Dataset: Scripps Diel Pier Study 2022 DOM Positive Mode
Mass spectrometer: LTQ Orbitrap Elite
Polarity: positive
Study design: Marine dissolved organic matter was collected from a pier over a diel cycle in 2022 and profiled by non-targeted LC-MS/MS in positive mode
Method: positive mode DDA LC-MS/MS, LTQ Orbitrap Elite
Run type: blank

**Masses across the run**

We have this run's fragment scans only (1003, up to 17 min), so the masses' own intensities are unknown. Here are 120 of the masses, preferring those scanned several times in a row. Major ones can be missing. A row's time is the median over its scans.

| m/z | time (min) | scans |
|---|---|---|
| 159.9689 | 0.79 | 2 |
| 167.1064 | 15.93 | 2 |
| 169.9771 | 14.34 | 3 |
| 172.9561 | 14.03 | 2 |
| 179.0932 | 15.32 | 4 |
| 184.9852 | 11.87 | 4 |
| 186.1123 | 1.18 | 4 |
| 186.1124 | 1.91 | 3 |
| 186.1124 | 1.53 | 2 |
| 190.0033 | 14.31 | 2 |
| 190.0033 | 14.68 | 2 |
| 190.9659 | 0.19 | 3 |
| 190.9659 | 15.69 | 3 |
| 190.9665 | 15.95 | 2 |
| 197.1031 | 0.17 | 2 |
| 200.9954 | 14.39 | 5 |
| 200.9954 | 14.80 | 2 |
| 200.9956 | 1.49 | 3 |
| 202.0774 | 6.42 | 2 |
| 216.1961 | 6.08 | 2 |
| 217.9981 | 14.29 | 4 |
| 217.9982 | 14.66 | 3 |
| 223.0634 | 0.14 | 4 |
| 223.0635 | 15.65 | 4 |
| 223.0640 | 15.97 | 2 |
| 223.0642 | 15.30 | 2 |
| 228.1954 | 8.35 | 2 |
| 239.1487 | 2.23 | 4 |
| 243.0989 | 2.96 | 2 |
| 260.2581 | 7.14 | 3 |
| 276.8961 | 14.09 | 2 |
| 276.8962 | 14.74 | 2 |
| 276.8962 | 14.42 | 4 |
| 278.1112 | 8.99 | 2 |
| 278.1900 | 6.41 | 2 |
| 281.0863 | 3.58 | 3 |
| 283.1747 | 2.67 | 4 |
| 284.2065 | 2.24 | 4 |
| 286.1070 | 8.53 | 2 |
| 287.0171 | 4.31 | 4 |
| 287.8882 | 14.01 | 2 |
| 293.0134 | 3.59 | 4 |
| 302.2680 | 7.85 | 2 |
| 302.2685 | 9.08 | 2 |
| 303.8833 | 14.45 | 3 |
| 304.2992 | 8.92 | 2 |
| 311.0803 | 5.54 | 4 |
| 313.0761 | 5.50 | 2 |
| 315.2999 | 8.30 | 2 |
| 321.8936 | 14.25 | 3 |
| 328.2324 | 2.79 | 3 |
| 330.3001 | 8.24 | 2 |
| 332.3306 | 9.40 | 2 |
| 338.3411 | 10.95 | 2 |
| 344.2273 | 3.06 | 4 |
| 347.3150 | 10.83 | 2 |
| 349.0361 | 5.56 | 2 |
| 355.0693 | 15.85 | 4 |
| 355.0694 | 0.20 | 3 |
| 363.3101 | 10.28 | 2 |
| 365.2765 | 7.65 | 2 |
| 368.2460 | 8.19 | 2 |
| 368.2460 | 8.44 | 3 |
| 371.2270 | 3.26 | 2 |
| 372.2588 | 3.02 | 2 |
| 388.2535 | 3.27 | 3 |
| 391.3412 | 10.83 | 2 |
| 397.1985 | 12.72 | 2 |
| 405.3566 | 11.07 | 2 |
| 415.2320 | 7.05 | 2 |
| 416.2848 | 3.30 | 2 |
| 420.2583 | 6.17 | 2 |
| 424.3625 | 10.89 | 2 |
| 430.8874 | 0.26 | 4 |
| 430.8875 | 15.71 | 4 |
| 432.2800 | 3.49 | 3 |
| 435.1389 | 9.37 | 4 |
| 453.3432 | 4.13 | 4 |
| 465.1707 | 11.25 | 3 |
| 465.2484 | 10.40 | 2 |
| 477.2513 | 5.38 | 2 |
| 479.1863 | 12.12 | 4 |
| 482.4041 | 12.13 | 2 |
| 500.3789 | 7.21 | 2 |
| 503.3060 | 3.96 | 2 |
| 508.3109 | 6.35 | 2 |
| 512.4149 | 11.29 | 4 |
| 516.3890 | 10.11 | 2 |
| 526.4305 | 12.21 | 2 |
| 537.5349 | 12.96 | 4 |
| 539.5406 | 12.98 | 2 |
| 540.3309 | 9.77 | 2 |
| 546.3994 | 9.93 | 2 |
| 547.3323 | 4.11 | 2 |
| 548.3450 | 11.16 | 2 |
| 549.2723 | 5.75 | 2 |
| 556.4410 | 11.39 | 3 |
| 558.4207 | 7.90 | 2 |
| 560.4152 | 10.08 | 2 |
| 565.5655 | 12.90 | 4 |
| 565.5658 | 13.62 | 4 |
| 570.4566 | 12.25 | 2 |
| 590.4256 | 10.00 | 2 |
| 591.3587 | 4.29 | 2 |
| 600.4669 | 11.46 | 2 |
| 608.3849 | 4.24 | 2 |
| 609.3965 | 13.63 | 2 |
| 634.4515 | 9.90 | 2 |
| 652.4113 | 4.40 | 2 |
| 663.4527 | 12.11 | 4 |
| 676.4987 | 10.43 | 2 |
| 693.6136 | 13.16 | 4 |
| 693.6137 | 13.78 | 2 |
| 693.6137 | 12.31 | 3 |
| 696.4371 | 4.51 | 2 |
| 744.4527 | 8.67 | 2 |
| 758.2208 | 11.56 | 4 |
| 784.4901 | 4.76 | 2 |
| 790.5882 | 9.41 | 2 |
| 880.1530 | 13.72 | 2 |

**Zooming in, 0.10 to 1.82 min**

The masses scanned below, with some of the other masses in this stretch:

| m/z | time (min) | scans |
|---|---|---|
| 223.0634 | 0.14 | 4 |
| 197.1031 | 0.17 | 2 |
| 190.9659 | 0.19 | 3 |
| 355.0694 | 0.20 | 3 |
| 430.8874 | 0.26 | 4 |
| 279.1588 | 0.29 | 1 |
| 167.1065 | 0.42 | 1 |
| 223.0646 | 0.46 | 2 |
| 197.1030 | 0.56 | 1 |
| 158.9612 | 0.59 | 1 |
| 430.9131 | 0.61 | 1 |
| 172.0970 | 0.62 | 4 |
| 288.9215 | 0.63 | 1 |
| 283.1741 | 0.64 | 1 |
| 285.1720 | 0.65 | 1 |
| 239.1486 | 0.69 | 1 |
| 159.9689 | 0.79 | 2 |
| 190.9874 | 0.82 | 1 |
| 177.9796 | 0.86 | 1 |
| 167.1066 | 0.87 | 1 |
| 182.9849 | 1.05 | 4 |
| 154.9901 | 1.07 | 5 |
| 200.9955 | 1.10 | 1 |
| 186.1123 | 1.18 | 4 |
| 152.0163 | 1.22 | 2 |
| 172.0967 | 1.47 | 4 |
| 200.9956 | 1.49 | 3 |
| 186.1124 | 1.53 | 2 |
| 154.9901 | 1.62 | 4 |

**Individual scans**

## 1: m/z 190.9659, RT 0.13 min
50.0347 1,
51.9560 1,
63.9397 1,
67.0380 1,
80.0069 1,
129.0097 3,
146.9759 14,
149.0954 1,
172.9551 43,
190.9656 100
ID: C7H5Cl2O2+; most likely C7H4Cl2O2 as [M+H]+. No structure assigned. Confidence 0.97.
Possible structures for C7H4Cl2O2 [M+H]+ (probability):
2,4-Dichlorobenzoic acid, O=C(O)c1ccc(Cl)cc1Cl (0.20)
2,6-dichlorobenzoic acid, O=C(O)c1c(Cl)cccc1Cl (0.10)
2,5-dichlorobenzoic acid, O=C(O)c1cc(Cl)ccc1Cl (0.09)
3,4-dichlorobenzoic acid, O=C(O)c1ccc(Cl)c(Cl)c1 (0.05)
2,3-dichlorobenzoic acid, O=C(O)c1cccc(Cl)c1Cl (0.05)
not listed (0.51)
Peak assignments:
m/z 146.9759 C6H5Cl2+ (loss of CO2)
m/z 172.9551 C7H3Cl2O+ (loss of H2O)
m/z 190.9656 C7H5Cl2O2+ precursor

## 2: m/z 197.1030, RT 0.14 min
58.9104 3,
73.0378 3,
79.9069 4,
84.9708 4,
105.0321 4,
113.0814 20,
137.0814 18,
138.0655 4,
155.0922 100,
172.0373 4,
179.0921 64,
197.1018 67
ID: C8H13N4O2+; most likely C8H12N4O2 as [M+H]+. No structure assigned. Confidence 0.95.
Peak assignments:
m/z 113.0814 C4H9N4+ (loss of C4H4O2)
m/z 137.0814 C6H9N4+ (loss of C2H4O2)
m/z 155.0922 C6H11N4O+ (loss of C2H2O)
m/z 179.0921 C8H11N4O+ (loss of H2O)
m/z 197.1018 C8H13N4O2+ precursor

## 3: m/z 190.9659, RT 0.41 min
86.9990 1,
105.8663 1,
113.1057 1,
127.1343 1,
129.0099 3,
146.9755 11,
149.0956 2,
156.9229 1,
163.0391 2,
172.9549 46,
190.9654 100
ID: C7H5Cl2O2+; most likely C7H4Cl2O2 as [M+H]+. No structure assigned. Confidence 0.97. Class: Benzene and substituted derivatives.
Possible structures for C7H4Cl2O2 [M+H]+ (probability):
2,4-Dichlorobenzoic acid, O=C(O)c1ccc(Cl)cc1Cl (0.20)
2,6-dichlorobenzoic acid, O=C(O)c1c(Cl)cccc1Cl (0.10)
2,5-dichlorobenzoic acid, O=C(O)c1cc(Cl)ccc1Cl (0.09)
3,4-dichlorobenzoic acid, O=C(O)c1ccc(Cl)c(Cl)c1 (0.05)
2,3-dichlorobenzoic acid, O=C(O)c1cccc(Cl)c1Cl (0.05)
not listed (0.51)
Peak assignments:
m/z 146.9755 C6H5Cl2+ (loss of CO2)
m/z 172.9549 C7H3Cl2O+ (loss of H2O)
m/z 190.9654 C7H5Cl2O2+ precursor

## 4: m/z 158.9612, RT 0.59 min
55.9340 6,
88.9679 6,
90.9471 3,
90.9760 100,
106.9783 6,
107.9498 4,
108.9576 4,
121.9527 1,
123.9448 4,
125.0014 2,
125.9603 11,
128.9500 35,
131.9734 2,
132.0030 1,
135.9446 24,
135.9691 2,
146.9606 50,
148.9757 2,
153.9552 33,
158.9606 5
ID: Likely inorganic or metal-containing ion. Confidence 0.80.

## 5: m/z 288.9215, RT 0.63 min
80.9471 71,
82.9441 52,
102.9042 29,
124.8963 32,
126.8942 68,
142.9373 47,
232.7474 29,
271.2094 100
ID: Likely inorganic or metal-containing ion. Confidence 0.65.

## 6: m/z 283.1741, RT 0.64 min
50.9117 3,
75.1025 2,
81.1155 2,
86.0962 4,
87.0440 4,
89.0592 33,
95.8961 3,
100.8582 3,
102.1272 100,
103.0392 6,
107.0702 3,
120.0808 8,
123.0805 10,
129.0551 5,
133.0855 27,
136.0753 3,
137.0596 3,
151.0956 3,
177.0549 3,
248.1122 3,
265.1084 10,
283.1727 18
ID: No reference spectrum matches. Formula: undetermined. By mass alone: 102.1272 C6H16N+, 89.0592 C4H9O2+.

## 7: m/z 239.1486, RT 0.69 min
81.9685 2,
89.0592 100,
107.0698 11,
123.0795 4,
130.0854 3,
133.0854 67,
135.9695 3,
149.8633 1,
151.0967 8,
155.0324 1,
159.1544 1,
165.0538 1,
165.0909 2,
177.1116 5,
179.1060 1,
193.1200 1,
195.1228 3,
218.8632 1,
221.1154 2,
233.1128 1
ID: [M+H]+ of C10H22O6; probably pentaethylene glycol, OCCOCCOCCOCCOCCO or a near isomer. Confidence 0.81. Class: Organooxygen compounds.
Possible structures for C10H22O6 [M+H]+ (probability):
pentaethylene glycol, OCCOCCOCCOCCOCCO (0.44)
not listed (0.56)
Peak assignments:
m/z 89.0592 C4H9O2+
m/z 107.0698 C4H11O3+
m/z 151.0967 C6H15O4+ (loss of C4H8O2)
m/z 177.1116 C8H17O4+ (loss of C2H6O2)

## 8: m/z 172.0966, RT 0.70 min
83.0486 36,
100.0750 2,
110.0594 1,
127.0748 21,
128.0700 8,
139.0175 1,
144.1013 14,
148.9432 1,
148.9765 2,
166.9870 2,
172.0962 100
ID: Ion formula probably C8H14NO3+. Confidence 0.85.
Peak assignments:
m/z 83.0486 C5H7O+ (loss of C3H7NO2)
m/z 100.0750 C5H10NO+ (loss of C3H4O2)
m/z 127.0748 C7H11O2+ (loss of CH3NO)
m/z 128.0700 C6H10NO2+ (loss of C2H4O)
m/z 144.1013 C7H14NO2+ (loss of CO)
m/z 172.0962 C8H14NO3+ precursor

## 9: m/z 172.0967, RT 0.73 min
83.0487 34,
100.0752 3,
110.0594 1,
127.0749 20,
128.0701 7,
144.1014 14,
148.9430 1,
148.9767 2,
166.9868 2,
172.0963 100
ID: Ion formula probably C8H14NO3+. Confidence 0.85.
Peak assignments:
m/z 83.0487 C5H7O+ (loss of C3H7NO2)
m/z 100.0752 C5H10NO+ (loss of C3H4O2)
m/z 127.0749 C7H11O2+ (loss of CH3NO)
m/z 128.0701 C6H10NO2+ (loss of C2H4O)
m/z 144.1014 C7H14NO2+ (loss of CO)
m/z 172.0963 C8H14NO3+ precursor

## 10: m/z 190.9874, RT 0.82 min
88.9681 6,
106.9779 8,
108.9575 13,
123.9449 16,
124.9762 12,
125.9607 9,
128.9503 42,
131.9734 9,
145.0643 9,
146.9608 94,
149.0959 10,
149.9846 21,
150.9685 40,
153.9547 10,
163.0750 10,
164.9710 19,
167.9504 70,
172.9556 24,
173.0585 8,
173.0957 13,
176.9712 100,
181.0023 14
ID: Likely inorganic or metal-containing ion. Confidence 0.65.

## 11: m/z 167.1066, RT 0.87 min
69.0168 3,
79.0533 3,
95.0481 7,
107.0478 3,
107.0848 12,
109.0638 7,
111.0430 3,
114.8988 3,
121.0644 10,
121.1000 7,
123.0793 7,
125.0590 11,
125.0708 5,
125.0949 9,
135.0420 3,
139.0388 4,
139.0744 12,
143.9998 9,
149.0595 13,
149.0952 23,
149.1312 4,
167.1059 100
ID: C10H15O2+; most likely C10H14O2 as [M+H]+. No structure assigned. Confidence 0.79.
Peak assignments:
m/z 79.0533 C6H7+ (loss of C4H8O2)
m/z 95.0481 C6H7O+ (loss of C4H8O)
m/z 107.0478 C7H7O+ (loss of C3H8O)
m/z 107.0848 C8H11+ (loss of C2H4O2)
m/z 109.0638 C7H9O+ (loss of C3H6O)
m/z 111.0430 C6H7O2+ (loss of C4H8)
m/z 121.0644 C8H9O+ (loss of C2H6O)
m/z 121.1000 C9H13+ (loss of CH2O2)
m/z 123.0793 C8H11O+ (loss of C2H4O)
m/z 125.0590 C7H9O2+ (loss of C3H6)
m/z 125.0949 C8H13O+ (loss of C2H2O)
m/z 139.0744 C8H11O2+ (loss of C2H4)
m/z 149.0952 C10H13O+ (loss of H2O)
m/z 167.1059 C10H15O2+ precursor

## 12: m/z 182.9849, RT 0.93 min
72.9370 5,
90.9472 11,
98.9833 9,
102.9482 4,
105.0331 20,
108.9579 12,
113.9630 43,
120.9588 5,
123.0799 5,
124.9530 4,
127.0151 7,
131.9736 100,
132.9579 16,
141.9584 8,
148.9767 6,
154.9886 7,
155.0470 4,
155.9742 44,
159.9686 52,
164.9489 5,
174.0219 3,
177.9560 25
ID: Likely inorganic or metal-containing ion. Confidence 0.80.

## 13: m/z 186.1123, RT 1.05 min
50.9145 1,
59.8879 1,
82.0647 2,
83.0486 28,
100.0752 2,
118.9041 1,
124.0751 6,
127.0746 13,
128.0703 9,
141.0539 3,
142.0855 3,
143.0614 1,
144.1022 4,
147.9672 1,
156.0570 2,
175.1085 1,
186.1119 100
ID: C9H16NO3+; most likely C9H15NO3 as [M+H]+. No structure assigned. Confidence 0.91.
Possible structures for C9H15NO3 [M+H]+ (probability):
1-(1,4-dioxa-8-azaspiro[4.5]decan-8-yl)ethanone, CC(=O)N1CCC2(CC1)OCCO2 (0.50)
not listed (0.50)
Peak assignments:
m/z 82.0647 C5H8N+
m/z 83.0486 C5H7O+
m/z 100.0752 C5H10NO+ (loss of C4H6O2)
m/z 124.0751 C7H10NO+ (loss of C2H6O2)
m/z 127.0746 C7H11O2+ (loss of C2H5NO)
m/z 128.0703 C6H10NO2+ (loss of C3H6O)
m/z 141.0539 C7H9O3+ (loss of C2H7N)
m/z 142.0855 C7H12NO2+ (loss of C2H4O)
m/z 144.1022 C7H14NO2+ (loss of C2H2O)
m/z 186.1119 C9H16NO3+ precursor

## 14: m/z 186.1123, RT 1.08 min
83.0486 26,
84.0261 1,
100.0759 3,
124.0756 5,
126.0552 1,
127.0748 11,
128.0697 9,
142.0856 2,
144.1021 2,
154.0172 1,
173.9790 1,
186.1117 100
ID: C9H16NO3+; most likely C9H15NO3 as [M+H]+. No structure assigned. Confidence 0.90.
Possible structures for C9H15NO3 [M+H]+ (probability):
1-(1,4-dioxa-8-azaspiro[4.5]decan-8-yl)ethanone, CC(=O)N1CCC2(CC1)OCCO2 (0.50)
not listed (0.50)
Peak assignments:
m/z 83.0486 C5H7O+
m/z 100.0759 C5H10NO+ (loss of C4H6O2)
m/z 124.0756 C7H10NO+ (loss of C2H6O2)
m/z 126.0552 C6H8NO2+ (loss of C3H8O)
m/z 127.0748 C7H11O2+ (loss of C2H5NO)
m/z 128.0697 C6H10NO2+ (loss of C3H6O)
m/z 142.0856 C7H12NO2+ (loss of C2H4O)
m/z 144.1021 C7H14NO2+ (loss of C2H2O)
m/z 186.1117 C9H16NO3+ precursor

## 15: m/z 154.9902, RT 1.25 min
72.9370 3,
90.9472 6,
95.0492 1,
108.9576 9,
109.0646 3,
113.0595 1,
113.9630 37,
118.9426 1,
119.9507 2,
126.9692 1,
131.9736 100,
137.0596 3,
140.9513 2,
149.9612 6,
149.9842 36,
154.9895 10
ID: Likely inorganic or metal-containing ion. Confidence 0.80.

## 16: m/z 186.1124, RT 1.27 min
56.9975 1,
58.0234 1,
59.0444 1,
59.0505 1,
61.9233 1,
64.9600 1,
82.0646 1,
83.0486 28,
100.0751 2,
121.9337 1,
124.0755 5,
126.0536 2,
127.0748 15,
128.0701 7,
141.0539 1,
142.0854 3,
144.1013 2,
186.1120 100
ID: C9H16NO3+; most likely C9H15NO3 as [M+H]+. No structure assigned. Confidence 0.90.
Possible structures for C9H15NO3 [M+H]+ (probability):
1-(1,4-dioxa-8-azaspiro[4.5]decan-8-yl)ethanone, CC(=O)N1CCC2(CC1)OCCO2 (0.50)
not listed (0.50)
Peak assignments:
m/z 56.9975 C2HO2+
m/z 82.0646 C5H8N+
m/z 83.0486 C5H7O+
m/z 100.0751 C5H10NO+ (loss of C4H6O2)
m/z 124.0755 C7H10NO+ (loss of C2H6O2)
m/z 126.0536 C6H8NO2+ (loss of C3H8O)
m/z 127.0748 C7H11O2+ (loss of C2H5NO)
m/z 128.0701 C6H10NO2+ (loss of C3H6O)
m/z 141.0539 C7H9O3+ (loss of C2H7N)
m/z 142.0854 C7H12NO2+ (loss of C2H4O)
m/z 144.1013 C7H14NO2+ (loss of C2H2O)
m/z 186.1120 C9H16NO3+ precursor

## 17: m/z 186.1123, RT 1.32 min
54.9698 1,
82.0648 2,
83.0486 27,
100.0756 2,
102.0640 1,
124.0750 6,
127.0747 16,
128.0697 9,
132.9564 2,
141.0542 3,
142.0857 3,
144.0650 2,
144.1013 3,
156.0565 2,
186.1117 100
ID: The ion is C9H16NO3+. Confidence 1.00.
Peak assignments:
m/z 82.0648 C5H8N+
m/z 83.0486 C5H7O+
m/z 100.0756 C5H10NO+ (loss of C4H6O2)
m/z 124.0750 C7H10NO+ (loss of C2H6O2)
m/z 127.0747 C7H11O2+ (loss of C2H5NO)
m/z 128.0697 C6H10NO2+ (loss of C3H6O)
m/z 141.0542 C7H9O3+ (loss of C2H7N)
m/z 142.0857 C7H12NO2+ (loss of C2H4O)
m/z 144.0650 C6H10NO3+ (loss of C3H6)
m/z 144.1013 C7H14NO2+ (loss of C2H2O)
m/z 186.1117 C9H16NO3+ precursor

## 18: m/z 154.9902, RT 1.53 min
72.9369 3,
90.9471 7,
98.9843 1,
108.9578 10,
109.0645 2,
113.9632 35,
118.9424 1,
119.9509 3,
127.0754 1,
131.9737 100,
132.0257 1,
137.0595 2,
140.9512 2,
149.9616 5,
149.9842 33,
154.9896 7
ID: Likely inorganic or metal-containing ion. Confidence 0.80.

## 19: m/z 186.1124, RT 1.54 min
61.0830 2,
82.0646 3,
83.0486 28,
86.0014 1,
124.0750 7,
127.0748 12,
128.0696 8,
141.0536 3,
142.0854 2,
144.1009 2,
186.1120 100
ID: The ion is C9H16NO3+. Confidence 1.00.
Peak assignments:
m/z 82.0646 C5H8N+
m/z 83.0486 C5H7O+
m/z 124.0750 C7H10NO+ (loss of C2H6O2)
m/z 127.0748 C7H11O2+ (loss of C2H5NO)
m/z 128.0696 C6H10NO2+ (loss of C3H6O)
m/z 141.0536 C7H9O3+ (loss of C2H7N)
m/z 142.0854 C7H12NO2+ (loss of C2H4O)
m/z 144.1009 C7H14NO2+ (loss of C2H2O)
m/z 186.1120 C9H16NO3+ precursor

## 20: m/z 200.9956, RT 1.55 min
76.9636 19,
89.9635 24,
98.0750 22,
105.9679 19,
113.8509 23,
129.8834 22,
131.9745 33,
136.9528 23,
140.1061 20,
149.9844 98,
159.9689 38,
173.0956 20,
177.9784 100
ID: Likely inorganic or metal-containing ion. Confidence 0.65.

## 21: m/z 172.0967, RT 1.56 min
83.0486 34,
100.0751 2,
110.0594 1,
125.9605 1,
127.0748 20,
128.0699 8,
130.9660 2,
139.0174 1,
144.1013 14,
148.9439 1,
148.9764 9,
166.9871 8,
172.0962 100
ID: C8H14NO3+; most likely C8H13NO3 as [M+H]+. No structure assigned. Confidence 0.85.
Possible structures for C8H13NO3 [M+H]+ (probability):
1,4-dioxa-8-azaspiro[4.5]decane-8-carbaldehyde, O=CN1CCC2(CC1)OCCO2 (0.36)
1,4-dioxa-9-azaspiro[4.5]decane-9-carbaldehyde, O=CN1CCCC2(C1)OCCO2 (0.07)
not listed (0.57)
Peak assignments:
m/z 83.0486 C5H7O+ (loss of C3H7NO2)
m/z 100.0751 C5H10NO+ (loss of C3H4O2)
m/z 127.0748 C7H11O2+ (loss of CH3NO)
m/z 128.0699 C6H10NO2+ (loss of C2H4O)
m/z 144.1013 C7H14NO2+ (loss of CO)
m/z 172.0962 C8H14NO3+ precursor

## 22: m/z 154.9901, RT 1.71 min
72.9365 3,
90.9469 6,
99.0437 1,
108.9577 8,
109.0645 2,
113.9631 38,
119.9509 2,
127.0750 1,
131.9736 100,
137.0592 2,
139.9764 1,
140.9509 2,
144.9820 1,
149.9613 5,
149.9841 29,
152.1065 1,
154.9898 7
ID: Likely inorganic or metal-containing ion. Confidence 0.80.

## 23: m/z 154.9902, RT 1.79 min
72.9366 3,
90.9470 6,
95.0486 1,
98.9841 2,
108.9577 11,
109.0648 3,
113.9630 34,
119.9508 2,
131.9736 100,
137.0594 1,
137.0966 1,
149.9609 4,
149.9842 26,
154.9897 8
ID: Likely inorganic or metal-containing ion. Confidence 0.80.

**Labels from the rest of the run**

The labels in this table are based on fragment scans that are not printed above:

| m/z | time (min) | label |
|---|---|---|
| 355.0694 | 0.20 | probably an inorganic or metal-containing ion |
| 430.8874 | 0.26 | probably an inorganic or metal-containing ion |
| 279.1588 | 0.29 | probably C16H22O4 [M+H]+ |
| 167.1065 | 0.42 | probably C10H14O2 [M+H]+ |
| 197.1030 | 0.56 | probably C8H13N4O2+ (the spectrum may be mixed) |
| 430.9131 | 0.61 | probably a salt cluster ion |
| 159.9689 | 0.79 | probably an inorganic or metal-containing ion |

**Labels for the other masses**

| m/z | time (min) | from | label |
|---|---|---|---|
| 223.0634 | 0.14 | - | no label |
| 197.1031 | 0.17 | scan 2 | probably C8H12N4O2 [M+H]+ |
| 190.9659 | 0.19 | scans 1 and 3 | probably C7H4Cl2O2 [M+H]+ |
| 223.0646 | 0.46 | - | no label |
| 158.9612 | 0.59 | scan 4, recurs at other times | probably an inorganic or metal-containing ion (perhaps background, or a peak's tail) |
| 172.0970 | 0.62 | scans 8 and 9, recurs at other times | tentatively C8H14NO3+ (perhaps background, or a peak's tail) |
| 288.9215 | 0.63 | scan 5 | probably an inorganic or metal-containing ion |
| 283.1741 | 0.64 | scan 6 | no label |
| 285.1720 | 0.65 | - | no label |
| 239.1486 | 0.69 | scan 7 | likely pentaethylene glycol or an isomer, C10H22O6 [M+H]+, usually a lab contaminant |
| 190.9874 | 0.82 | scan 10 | probably an inorganic or metal-containing ion |
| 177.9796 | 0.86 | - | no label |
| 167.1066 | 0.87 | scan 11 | probably C10H14O2 [M+H]+ |
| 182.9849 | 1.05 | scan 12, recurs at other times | probably an inorganic or metal-containing ion (perhaps background, or a peak's tail) |
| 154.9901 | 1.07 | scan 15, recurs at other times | probably an inorganic or metal-containing ion (perhaps background, or a peak's tail) |
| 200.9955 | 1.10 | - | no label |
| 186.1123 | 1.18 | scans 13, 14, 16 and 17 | probably C9H15NO3 [M+H]+ |
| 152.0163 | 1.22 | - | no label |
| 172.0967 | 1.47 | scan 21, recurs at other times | probably C8H13NO3 [M+H]+ (perhaps background, or a peak's tail) |
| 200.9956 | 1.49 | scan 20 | probably an inorganic or metal-containing ion |
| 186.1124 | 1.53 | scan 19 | C9H16NO3+ |
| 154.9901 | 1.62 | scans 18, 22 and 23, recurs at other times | probably an inorganic or metal-containing ion (perhaps background, or a peak's tail) |